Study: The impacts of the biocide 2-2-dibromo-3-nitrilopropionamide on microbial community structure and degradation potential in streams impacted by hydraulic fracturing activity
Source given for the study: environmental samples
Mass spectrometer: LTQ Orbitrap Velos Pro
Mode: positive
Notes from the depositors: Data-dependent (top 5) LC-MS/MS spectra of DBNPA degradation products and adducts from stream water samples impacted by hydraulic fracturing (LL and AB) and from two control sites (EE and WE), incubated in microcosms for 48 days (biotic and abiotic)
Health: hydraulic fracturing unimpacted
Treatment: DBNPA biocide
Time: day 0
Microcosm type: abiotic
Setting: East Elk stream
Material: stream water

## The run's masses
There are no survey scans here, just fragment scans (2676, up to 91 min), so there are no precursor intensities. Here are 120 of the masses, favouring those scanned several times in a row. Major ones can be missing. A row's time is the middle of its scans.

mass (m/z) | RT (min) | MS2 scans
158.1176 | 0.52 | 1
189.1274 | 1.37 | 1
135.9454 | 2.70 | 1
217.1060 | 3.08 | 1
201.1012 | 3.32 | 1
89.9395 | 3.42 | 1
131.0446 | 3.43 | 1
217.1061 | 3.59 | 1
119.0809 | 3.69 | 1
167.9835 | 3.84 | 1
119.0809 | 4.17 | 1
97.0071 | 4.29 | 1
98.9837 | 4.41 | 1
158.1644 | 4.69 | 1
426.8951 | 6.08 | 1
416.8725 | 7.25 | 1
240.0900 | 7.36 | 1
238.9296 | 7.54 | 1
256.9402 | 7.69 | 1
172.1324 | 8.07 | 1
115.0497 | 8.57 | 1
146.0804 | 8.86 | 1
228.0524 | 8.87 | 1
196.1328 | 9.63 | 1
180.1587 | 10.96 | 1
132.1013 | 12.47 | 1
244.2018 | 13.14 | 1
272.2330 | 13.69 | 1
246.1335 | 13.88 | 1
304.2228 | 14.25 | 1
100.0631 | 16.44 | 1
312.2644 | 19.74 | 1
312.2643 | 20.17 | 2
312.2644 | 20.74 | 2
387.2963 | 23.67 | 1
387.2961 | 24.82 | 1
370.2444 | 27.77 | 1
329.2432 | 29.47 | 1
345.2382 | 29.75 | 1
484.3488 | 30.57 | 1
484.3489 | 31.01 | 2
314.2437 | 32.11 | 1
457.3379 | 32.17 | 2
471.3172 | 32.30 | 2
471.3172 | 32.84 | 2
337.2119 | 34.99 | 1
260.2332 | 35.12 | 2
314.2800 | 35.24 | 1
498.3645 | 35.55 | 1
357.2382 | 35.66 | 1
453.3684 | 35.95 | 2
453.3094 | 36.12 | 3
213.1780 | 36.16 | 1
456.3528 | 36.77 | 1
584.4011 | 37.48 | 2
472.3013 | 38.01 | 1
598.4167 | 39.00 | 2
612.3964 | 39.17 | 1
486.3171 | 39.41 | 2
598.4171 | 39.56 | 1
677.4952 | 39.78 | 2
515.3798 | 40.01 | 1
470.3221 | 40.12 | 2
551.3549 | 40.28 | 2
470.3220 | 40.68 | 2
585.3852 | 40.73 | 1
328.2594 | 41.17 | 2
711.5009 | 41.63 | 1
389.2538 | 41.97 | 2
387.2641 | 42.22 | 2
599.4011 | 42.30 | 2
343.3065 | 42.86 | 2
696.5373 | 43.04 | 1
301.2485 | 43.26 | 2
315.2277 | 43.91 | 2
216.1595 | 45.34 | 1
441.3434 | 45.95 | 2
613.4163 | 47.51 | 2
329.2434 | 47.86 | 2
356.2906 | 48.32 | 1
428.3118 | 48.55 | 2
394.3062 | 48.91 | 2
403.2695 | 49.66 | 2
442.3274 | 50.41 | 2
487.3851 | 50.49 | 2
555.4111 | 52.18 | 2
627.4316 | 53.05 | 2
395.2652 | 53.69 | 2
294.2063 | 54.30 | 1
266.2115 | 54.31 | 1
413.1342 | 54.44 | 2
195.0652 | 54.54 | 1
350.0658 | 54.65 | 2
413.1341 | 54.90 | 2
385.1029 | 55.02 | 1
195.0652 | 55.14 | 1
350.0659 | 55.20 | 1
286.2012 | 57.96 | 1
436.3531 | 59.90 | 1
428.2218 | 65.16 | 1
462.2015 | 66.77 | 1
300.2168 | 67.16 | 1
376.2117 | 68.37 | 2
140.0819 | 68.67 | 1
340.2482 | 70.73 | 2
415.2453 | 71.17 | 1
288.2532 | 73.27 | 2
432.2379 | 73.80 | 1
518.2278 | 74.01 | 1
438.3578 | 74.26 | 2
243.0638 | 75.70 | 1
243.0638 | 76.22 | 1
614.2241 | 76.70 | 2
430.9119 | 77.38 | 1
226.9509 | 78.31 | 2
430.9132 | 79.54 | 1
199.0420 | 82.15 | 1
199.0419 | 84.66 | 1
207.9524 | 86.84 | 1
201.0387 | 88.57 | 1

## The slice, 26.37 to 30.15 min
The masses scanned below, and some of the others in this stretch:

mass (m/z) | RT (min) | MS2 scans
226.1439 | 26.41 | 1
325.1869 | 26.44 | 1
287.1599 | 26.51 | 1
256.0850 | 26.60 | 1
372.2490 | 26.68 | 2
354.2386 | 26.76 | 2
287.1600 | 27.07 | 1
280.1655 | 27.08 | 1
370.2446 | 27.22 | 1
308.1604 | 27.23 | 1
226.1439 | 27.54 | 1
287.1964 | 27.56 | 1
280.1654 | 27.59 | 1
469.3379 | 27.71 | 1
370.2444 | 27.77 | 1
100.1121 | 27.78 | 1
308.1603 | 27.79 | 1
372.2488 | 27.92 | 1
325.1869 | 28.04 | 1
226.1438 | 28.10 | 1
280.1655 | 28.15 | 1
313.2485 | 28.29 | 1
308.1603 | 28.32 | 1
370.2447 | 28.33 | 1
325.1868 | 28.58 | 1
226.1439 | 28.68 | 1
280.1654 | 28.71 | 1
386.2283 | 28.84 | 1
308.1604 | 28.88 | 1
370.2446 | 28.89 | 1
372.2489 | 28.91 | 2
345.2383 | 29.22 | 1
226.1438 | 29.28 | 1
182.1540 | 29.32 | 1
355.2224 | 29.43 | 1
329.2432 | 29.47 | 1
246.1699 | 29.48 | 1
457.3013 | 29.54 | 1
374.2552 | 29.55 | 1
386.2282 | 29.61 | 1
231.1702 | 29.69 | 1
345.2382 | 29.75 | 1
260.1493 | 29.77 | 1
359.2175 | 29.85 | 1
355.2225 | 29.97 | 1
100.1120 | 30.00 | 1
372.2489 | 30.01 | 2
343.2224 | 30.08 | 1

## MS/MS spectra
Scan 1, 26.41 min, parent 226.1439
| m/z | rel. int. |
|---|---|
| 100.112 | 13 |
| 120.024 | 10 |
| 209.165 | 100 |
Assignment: Ion formula probably C12H20NO3+. Another ion of the same compound would help confirm this. Some main peaks are unassigned, so the spectrum may be mixed.

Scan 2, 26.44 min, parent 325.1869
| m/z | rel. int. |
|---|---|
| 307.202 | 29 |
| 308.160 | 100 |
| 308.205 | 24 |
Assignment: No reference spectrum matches. Formula candidates: C15H25N4O4+, score 0.56. Top candidate: [M+H]+ of C15H24N4O4. Mass differences fit NH3 to 308.160.

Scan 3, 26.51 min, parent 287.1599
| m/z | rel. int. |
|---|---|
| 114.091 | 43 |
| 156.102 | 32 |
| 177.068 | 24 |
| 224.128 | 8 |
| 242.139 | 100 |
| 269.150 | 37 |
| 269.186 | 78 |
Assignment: Ion formula probably C13H23N2O5+.
Peak assignments: 114.091 = C6H12NO+ (loss of C7H11NO4) | 156.102 = C8H14NO2+ (loss of C5H9NO3) | 224.128 = C12H18NO3+ (loss of CH5NO2) | 242.139 = C12H20NO4+ (loss of CH3NO) | 269.150 = C13H21N2O4+ (loss of H2O)

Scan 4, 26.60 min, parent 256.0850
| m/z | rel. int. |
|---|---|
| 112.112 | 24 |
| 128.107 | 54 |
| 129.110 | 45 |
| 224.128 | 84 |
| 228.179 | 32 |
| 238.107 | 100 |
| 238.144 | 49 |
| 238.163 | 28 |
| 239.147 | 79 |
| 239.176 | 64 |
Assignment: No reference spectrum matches. Formula: undetermined. Low-mass fragments fit 112.112 C7H14N+.

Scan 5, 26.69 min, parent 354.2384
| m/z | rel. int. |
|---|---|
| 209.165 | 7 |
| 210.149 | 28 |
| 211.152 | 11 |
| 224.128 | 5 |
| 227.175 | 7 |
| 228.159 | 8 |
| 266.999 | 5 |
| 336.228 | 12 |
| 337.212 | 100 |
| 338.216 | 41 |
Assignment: Ion C18H32N3O4+, likely [M+H]+ of C18H31N3O4; structure open.
Peak assignments: 209.165 = C12H21N2O+ (loss of C6H11NO3) | 210.149 = C12H20NO2+ (loss of C6H12N2O2) | 224.128 = C12H18NO3+ (loss of C6H14N2O) | 227.175 = C12H23N2O2+ (loss of C6H9NO2) | 228.159 = C12H22NO3+ (loss of C6H10N2O) | 336.228 = C18H30N3O3+ (loss of H2O) | 337.212 = C18H29N2O4+ (loss of NH3)

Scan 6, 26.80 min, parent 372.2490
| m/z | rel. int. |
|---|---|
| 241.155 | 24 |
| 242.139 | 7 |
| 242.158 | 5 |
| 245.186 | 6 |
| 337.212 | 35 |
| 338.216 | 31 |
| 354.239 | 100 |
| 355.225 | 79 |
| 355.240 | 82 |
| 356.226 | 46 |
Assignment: Ion C18H34N3O5+, likely [M+H]+ of C18H33N3O5; structure open.

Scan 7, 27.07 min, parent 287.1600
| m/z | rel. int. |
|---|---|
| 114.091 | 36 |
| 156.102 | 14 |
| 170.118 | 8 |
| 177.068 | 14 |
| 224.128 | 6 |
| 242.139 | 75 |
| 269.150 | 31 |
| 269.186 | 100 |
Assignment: Ion formula probably C13H23N2O5+.
Peak assignments: 114.091 = C6H12NO+ (loss of C7H11NO4) | 156.102 = C8H14NO2+ (loss of C5H9NO3) | 170.118 = C9H16NO2+ (loss of C4H7NO3) | 224.128 = C12H18NO3+ (loss of CH5NO2) | 242.139 = C12H20NO4+ (loss of CH3NO) | 269.150 = C13H21N2O4+ (loss of H2O)

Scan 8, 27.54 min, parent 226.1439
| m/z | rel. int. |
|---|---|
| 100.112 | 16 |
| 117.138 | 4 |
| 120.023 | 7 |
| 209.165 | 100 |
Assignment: Ion formula C12H20NO3+; adduct and structure open. Another ion of the same compound would help confirm this. Some main peaks are unassigned, so the spectrum may be mixed.

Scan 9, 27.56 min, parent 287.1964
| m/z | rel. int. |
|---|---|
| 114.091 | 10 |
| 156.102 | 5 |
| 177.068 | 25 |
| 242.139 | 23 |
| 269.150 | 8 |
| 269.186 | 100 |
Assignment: [M+H]+ of C14H26N2O4; a weak lead is 6-(6-acetamidohexanoylamino)hexanoic acid, CC(=O)NCCCCCC(=O)NCCCCCC(=O)O or something close to it.
Chance of each structure for C14H26N2O4 [M+H]+: 6-(6-acetamidohexanoylamino)hexanoic acid, CC(=O)NCCCCCC(=O)NCCCCCC(=O)O: 0.36 | not listed: 0.64
Peak assignments: 114.091 = C6H12NO+ (loss of C8H15NO3) | 156.102 = C8H14NO2+ (loss of C6H13NO2) | 242.139 = C12H20NO4+ (loss of C2H7N) | 269.186 = C14H25N2O3+ (loss of H2O)

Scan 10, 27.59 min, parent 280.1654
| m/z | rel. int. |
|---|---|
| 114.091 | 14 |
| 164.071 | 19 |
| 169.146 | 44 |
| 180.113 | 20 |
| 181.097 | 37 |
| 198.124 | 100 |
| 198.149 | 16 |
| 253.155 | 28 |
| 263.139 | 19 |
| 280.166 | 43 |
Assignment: Ion C14H22N3O3+, likely [M+H]+ of C14H21N3O3; structure open.
Peak assignments: 114.091 = C6H12NO+ (loss of C8H10N2O2) | 164.071 = C9H10NO2+ (loss of C5H12N2O) | 180.113 = C9H14N3O+ (loss of C5H8O2) | 181.097 = C9H13N2O2+ (loss of C5H9NO) | 198.124 = C9H16N3O2+ (loss of C5H6O) | 198.149 = C11H20NO2+ (loss of C3H2N2O) | 253.155 = C13H21N2O3+ (loss of HCN) | 263.139 = C14H19N2O3+ (loss of NH3) | 280.166 = precursor

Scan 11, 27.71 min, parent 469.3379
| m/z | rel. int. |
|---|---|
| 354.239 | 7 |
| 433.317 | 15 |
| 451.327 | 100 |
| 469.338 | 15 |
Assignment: Ion C24H45N4O5+, likely [M+H]+ of C24H44N4O5; structure open.
Peak assignments: 354.239 = C18H32N3O4+ (loss of C6H13NO) | 433.317 = C24H41N4O3+ (loss of 2 H2O) | 451.327 = C24H43N4O4+ (loss of H2O) | 469.338 = precursor

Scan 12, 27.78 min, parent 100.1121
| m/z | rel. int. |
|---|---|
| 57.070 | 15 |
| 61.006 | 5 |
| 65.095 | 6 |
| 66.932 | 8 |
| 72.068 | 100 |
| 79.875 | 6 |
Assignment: Ion formula probably C6H14N+. Possibly formed in the source. Some main peaks are unassigned, so the spectrum may be mixed.

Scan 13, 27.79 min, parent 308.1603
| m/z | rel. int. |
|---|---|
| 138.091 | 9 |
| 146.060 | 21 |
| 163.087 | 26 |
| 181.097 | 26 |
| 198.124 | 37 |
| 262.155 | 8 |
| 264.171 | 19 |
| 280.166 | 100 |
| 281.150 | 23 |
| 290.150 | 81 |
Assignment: Ion formula C15H22N3O4+; adduct and structure open.
Peak assignments: 138.091 = C8H12NO+ (loss of C7H10N2O3) | 146.060 = C9H8NO+ (loss of C6H14N2O3) | 163.087 = C9H11N2O+ (loss of C6H11NO3) | 181.097 = C9H13N2O2+ (loss of C6H9NO2) | 198.124 = C9H16N3O2+ (loss of C6H6O2) | 262.155 = C14H20N3O2+ (loss of CH2O2) | 264.171 = C14H22N3O2+ (loss of CO2) | 280.166 = C14H22N3O3+ (loss of CO) | 281.150 = C14H21N2O4+ (loss of HCN) | 290.150 = C15H20N3O3+ (loss of H2O)

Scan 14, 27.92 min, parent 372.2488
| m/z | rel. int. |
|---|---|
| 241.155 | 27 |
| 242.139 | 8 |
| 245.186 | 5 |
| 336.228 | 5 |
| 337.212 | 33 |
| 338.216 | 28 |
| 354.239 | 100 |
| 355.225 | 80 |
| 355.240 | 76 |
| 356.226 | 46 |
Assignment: Ion C18H34N3O5+, likely [M+H]+ of C18H33N3O5; structure open.
Peak assignments: 241.155 = C12H21N2O3+ (loss of C6H13NO2) | 242.139 = C12H20NO4+ (loss of C6H14N2O) | 245.186 = C12H25N2O3+ (loss of C6H9NO2) | 336.228 = C18H30N3O3+ (loss of 2 H2O) | 337.212 = C18H29N2O4+ (loss of H2O + NH3) | 354.239 = C18H32N3O4+ (loss of H2O) | 355.225 = C18H31N2O5+ (loss of NH3)

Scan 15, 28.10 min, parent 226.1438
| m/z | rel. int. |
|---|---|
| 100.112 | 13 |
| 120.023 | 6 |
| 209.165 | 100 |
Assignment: Ion formula C12H20NO3+; adduct and structure open. Another ion of the same compound would help confirm this. Some main peaks are unassigned, so the spectrum may be mixed.

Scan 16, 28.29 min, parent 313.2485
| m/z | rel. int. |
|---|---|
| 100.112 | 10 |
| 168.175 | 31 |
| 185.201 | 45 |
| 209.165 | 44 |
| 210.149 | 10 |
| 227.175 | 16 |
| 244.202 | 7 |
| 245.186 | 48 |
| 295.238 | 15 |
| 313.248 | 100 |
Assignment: Ion C17H33N2O3+, likely [M+H]+ of C17H32N2O3; structure open.
Chance of each structure for C17H32N2O3 [M+H]+: O=C(O)CCCCC(=O)NCCCCCCNC1CCCC1 (in silico): 0.10 | not listed: 0.90
Peak assignments: 100.112 = C6H14N+ | 168.175 = C11H22N+ (loss of C6H11NO3) | 185.201 = C11H25N2+ (loss of C6H8O3) | 209.165 = C12H21N2O+ (loss of C5H12O2) | 210.149 = C12H20NO2+ (loss of C5H13NO) | 227.175 = C12H23N2O2+ (loss of C5H10O) | 245.186 = C12H25N2O3+ (loss of C5H8) | 295.238 = C17H31N2O2+ (loss of H2O) | 313.248 = precursor

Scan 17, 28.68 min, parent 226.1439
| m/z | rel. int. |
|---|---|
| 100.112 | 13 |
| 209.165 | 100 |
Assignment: Ion formula probably C12H20NO3+. Another ion of the same compound would help confirm this. Some main peaks are unassigned, so the spectrum may be mixed.

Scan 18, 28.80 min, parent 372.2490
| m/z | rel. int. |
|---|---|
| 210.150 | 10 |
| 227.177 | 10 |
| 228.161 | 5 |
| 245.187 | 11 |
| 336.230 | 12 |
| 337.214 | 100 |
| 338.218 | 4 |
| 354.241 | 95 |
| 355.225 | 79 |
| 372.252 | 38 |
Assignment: Ion C18H34N3O5+, likely [M+H]+ of C18H33N3O5; structure open.
Peak assignments: 210.150 = C12H20NO2+ (loss of C6H14N2O3) | 227.177 = C12H23N2O2+ (loss of C6H11NO3) | 228.161 = C12H22NO3+ (loss of C6H12N2O2) | 245.187 = C12H25N2O3+ (loss of C6H9NO2) | 336.230 = C18H30N3O3+ (loss of 2 H2O) | 337.214 = C18H29N2O4+ (loss of H2O + NH3) | 354.241 = C18H32N3O4+ (loss of H2O) | 355.225 = C18H31N2O5+ (loss of NH3) | 372.252 = precursor

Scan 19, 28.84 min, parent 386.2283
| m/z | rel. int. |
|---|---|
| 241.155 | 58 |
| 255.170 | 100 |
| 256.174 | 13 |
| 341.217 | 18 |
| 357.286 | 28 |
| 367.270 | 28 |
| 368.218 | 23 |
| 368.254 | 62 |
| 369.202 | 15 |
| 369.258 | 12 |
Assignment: Ion formula probably C18H32N3O6+.
Peak assignments: 241.155 = C12H21N2O3+ (loss of C6H11NO3) | 255.170 = C13H23N2O3+ (loss of C5H9NO3) | 368.218 = C18H30N3O5+ (loss of H2O) | 369.202 = C18H29N2O6+ (loss of NH3)

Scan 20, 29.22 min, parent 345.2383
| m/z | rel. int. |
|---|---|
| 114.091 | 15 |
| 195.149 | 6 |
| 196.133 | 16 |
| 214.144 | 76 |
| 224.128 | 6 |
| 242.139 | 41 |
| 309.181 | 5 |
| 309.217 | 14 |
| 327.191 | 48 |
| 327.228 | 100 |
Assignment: Ion C17H33N2O5+, likely [M+H]+ of C17H32N2O5; structure open.
Peak assignments: 114.091 = C6H12NO+ | 195.149 = C11H19N2O+ (loss of C6H14O4) | 196.133 = C11H18NO2+ (loss of C6H15NO3) | 214.144 = C11H20NO3+ (loss of C6H13NO2) | 242.139 = C12H20NO4+ (loss of C5H13NO) | 309.217 = C17H29N2O3+ (loss of 2 H2O) | 327.228 = C17H31N2O4+ (loss of H2O)

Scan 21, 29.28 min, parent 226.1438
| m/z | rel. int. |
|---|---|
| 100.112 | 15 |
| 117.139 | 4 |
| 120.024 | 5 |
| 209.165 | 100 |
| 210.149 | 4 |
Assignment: Ion formula probably C12H20NO3+. Another ion of the same compound would help confirm this. Some main peaks are unassigned, so the spectrum may be mixed.

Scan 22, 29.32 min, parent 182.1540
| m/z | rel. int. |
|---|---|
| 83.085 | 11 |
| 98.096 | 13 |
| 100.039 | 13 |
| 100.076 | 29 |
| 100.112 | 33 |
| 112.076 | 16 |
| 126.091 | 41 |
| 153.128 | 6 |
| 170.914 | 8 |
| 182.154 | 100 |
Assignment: Ion C11H20NO+, likely [M+H]+ of C11H19NO; structure open.
Peak assignments: 83.085 = C6H11+ (loss of C5H9NO) | 98.096 = C6H12N+ (loss of C5H8O) | 100.076 = C5H10NO+ (loss of C6H10) | 100.112 = C6H14N+ (loss of C5H6O) | 112.076 = C6H10NO+ (loss of C5H10) | 126.091 = C7H12NO+ (loss of C4H8) | 153.128 = C10H17O+ (loss of CH3N) | 182.154 = precursor

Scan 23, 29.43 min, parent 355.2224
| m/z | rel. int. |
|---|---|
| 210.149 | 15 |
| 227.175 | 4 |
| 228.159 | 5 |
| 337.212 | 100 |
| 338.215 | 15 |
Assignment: Ion formula probably C18H31N2O5+.
Peak assignments: 210.149 = C12H20NO2+ (loss of C6H11NO3) | 227.175 = C12H23N2O2+ (loss of C6H8O3) | 228.159 = C12H22NO3+ (loss of C6H9NO2) | 337.212 = C18H29N2O4+ (loss of H2O)

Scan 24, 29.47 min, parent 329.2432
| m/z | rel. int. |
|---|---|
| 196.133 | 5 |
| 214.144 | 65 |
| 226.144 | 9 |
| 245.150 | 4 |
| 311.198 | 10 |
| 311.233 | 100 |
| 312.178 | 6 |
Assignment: Ion formula probably C17H33N2O4+.
Peak assignments: 196.133 = C11H18NO2+ (loss of C6H15NO2) | 214.144 = C11H20NO3+ (loss of C6H13NO) | 226.144 = C12H20NO3+ (loss of C5H13NO) | 245.150 = C11H21N2O4+ (loss of C6H12) | 311.233 = C17H31N2O3+ (loss of H2O)

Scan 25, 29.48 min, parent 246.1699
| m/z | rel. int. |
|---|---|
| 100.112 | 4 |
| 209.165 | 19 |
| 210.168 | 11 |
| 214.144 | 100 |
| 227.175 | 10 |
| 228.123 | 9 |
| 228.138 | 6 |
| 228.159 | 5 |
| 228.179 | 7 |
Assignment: Ion formula probably C12H24NO4+.
Peak assignments: 100.112 = C6H14N+ (loss of C6H10O4) | 214.144 = C11H20NO3+ (loss of CH4O) | 228.159 = C12H22NO3+ (loss of H2O)

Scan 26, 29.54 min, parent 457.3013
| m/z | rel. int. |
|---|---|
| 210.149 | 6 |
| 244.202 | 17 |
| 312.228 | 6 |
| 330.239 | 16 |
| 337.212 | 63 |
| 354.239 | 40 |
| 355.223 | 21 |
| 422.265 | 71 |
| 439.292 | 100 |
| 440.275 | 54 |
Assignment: Ion C22H41N4O6+, likely [M+H]+ of C22H40N4O6; structure open.
Peak assignments: 210.149 = C12H20NO2+ | 244.202 = C12H26N3O2+ | 312.228 = C16H30N3O3+ (loss of C6H11NO3) | 330.239 = C16H32N3O4+ (loss of C6H9NO2) | 337.212 = C18H29N2O4+ (loss of C4H12N2O2) | 354.239 = C18H32N3O4+ (loss of C4H9NO2) | 355.223 = C18H31N2O5+ (loss of C4H10N2O) | 422.265 = C22H36N3O5+ (loss of H2O + NH3) | 439.292 = C22H39N4O5+ (loss of H2O) | 440.275 = C22H38N3O6+ (loss of NH3)

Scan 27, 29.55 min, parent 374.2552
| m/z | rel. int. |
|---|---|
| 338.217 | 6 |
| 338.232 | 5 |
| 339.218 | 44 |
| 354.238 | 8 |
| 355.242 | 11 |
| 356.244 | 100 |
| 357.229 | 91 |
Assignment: Ion formula C18H34N3O5+; adduct and structure open. The selected precursor is its M+2 isotope peak.

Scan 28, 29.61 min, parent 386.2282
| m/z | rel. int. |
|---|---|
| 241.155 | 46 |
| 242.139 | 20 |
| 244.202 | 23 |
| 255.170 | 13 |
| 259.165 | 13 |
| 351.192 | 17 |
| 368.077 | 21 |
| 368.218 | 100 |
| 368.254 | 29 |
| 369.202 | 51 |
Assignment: Ion C18H32N3O6+, likely [M+H]+ of C18H31N3O6; structure open.
Peak assignments: 241.155 = C12H21N2O3+ (loss of C6H11NO3) | 242.139 = C12H20NO4+ (loss of C6H12N2O2) | 244.202 = C12H26N3O2+ (loss of C6H6O4) | 255.170 = C13H23N2O3+ (loss of C5H9NO3) | 259.165 = C12H23N2O4+ (loss of C6H9NO2) | 351.192 = C18H27N2O5+ (loss of H2O + NH3) | 368.218 = C18H30N3O5+ (loss of H2O) | 369.202 = C18H29N2O6+ (loss of NH3)

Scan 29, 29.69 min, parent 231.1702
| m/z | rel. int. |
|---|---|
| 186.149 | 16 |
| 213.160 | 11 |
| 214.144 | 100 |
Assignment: Ion C11H23N2O3+, likely [M+H]+ of C11H22N2O3; structure open.
Chance of each structure for C11H22N2O3 [M+H]+: NCCCCCNC(=O)CCCCC(=O)O (in silico): 0.15 | NCCCCNC(=O)CCCCCC(=O)O (in silico): 0.05 | not listed: 0.80
Peak assignments: 186.149 = C10H20NO2+ (loss of CH3NO) | 213.160 = C11H21N2O2+ (loss of H2O) | 214.144 = C11H20NO3+ (loss of NH3)

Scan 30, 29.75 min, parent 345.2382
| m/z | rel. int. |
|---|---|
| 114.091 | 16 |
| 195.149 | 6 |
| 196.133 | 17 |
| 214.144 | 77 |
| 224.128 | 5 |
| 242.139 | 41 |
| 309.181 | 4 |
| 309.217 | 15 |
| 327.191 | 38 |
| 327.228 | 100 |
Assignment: Ion C17H33N2O5+, likely [M+H]+ of C17H32N2O5; structure open.
Peak assignments: 114.091 = C6H12NO+ | 195.149 = C11H19N2O+ (loss of C6H14O4) | 196.133 = C11H18NO2+ (loss of C6H15NO3) | 214.144 = C11H20NO3+ (loss of C6H13NO2) | 242.139 = C12H20NO4+ (loss of C5H13NO) | 309.217 = C17H29N2O3+ (loss of 2 H2O) | 327.228 = C17H31N2O4+ (loss of H2O)

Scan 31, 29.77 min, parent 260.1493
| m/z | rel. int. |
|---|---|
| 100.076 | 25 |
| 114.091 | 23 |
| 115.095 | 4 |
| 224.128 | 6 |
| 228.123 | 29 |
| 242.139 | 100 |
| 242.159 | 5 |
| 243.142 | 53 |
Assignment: Ion C12H22NO5+, likely [M+H]+ of C12H21NO5; structure open.
Peak assignments: 100.076 = C5H10NO+ (loss of C7H12O4) | 114.091 = C6H12NO+ (loss of C6H10O4) | 224.128 = C12H18NO3+ (loss of 2 H2O) | 228.123 = C11H18NO4+ (loss of CH4O) | 242.139 = C12H20NO4+ (loss of H2O)

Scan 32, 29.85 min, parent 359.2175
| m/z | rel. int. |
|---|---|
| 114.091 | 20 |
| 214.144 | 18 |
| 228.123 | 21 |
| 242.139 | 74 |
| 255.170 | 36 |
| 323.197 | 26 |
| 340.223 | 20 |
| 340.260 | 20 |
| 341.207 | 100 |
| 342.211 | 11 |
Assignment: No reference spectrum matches. Formula candidates: C17H31N2O6+, score 0.89. Top candidate: [M+H]+ of C17H30N2O6. If C17H31N2O6+: assigned product ions: 341.207 C17H29N2O5+, 323.197 C17H27N2O4+, 255.170 C13H23N2O3+, 242.139 C12H20NO4+, 228.123 C11H18NO4+, 214.144 C11H20NO3+, 114.091 C6H12NO+. Mass differences fit H2O to 341.207, 2 H2O to 323.197.

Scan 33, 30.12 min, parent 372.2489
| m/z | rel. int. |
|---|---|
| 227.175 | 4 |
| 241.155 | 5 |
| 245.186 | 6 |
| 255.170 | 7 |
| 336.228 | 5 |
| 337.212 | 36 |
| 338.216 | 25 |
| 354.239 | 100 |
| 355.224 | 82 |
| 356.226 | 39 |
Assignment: Ion C18H34N3O5+, likely [M+H]+ of C18H33N3O5; structure open.
Peak assignments: 227.175 = C12H23N2O2+ (loss of C6H11NO3) | 241.155 = C12H21N2O3+ (loss of C6H13NO2) | 245.186 = C12H25N2O3+ (loss of C6H9NO2) | 255.170 = C13H23N2O3+ (loss of C5H11NO2) | 336.228 = C18H30N3O3+ (loss of 2 H2O) | 337.212 = C18H29N2O4+ (loss of H2O + NH3) | 354.239 = C18H32N3O4+ (loss of H2O) | 355.224 = C18H31N2O5+ (loss of NH3)

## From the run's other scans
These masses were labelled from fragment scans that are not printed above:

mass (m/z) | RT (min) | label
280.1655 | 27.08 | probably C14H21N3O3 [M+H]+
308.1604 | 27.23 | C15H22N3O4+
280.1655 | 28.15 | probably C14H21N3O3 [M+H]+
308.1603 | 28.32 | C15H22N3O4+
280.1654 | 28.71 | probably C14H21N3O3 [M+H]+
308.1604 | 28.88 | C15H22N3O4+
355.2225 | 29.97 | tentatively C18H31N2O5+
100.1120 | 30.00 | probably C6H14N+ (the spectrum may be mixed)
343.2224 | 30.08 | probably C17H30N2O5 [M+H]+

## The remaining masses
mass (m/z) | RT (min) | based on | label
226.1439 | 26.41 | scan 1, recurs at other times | tentatively C12H20NO3+ (the spectrum may be mixed) (perhaps background, or a peak's tail)
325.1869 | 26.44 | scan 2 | unknown
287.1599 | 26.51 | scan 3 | tentatively C13H23N2O5+
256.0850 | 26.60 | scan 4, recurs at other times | unknown (perhaps background, or a peak's tail)
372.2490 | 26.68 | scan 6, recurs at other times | probably C18H33N3O5 [M+H]+ (perhaps background, or a peak's tail)
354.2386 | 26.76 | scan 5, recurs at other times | probably C18H31N3O4 [M+H]+ (perhaps background, or a peak's tail)
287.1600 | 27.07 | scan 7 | tentatively C13H23N2O5+
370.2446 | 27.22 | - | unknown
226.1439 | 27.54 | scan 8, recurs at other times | probably C12H20NO3+ (the spectrum may be mixed) (perhaps background, or a peak's tail)
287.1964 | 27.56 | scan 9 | tentatively 6-(6-acetamidohexanoylamino)hexanoic acid or an isomer, C14H26N2O4 [M+H]+, usually a lab contaminant
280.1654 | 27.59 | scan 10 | probably C14H21N3O3 [M+H]+
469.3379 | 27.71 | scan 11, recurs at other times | probably C24H44N4O5 [M+H]+ (perhaps background, or a peak's tail)
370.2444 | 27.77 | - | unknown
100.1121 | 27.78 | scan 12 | tentatively C6H14N+ (the spectrum may be mixed)
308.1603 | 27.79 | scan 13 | C15H22N3O4+
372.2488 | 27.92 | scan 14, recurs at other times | probably C18H33N3O5 [M+H]+ (perhaps background, or a peak's tail)
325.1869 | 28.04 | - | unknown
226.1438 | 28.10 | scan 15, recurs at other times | probably C12H20NO3+ (the spectrum may be mixed) (perhaps background, or a peak's tail)
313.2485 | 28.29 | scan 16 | probably C17H32N2O3 [M+H]+
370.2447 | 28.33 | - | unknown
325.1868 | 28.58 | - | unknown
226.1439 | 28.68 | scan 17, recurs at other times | tentatively C12H20NO3+ (the spectrum may be mixed) (perhaps background, or a peak's tail)
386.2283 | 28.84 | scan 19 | tentatively C18H32N3O6+
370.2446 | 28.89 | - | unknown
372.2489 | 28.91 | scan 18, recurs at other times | probably C18H33N3O5 [M+H]+ (perhaps background, or a peak's tail)
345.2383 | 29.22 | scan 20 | probably C17H32N2O5 [M+H]+
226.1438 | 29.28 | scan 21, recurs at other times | tentatively C12H20NO3+ (the spectrum may be mixed) (perhaps background, or a peak's tail)
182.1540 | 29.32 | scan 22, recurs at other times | probably C11H19NO [M+H]+ (perhaps background, or a peak's tail)
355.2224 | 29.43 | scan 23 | tentatively C18H31N2O5+
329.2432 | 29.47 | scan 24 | tentatively C17H33N2O4+
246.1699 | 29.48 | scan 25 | tentatively C12H24NO4+
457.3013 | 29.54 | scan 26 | probably C22H40N4O6 [M+H]+
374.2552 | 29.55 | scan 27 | perhaps an isotope peak of C18H34N3O5+
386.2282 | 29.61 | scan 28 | probably C18H31N3O6 [M+H]+
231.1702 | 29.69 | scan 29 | probably C11H22N2O3 [M+H]+
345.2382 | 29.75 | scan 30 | probably C17H32N2O5 [M+H]+
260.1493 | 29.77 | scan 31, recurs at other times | probably C12H21NO5 [M+H]+ (perhaps background, or a peak's tail)
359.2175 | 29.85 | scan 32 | unknown
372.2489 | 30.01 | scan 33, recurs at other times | probably C18H33N3O5 [M+H]+ (perhaps background, or a peak's tail)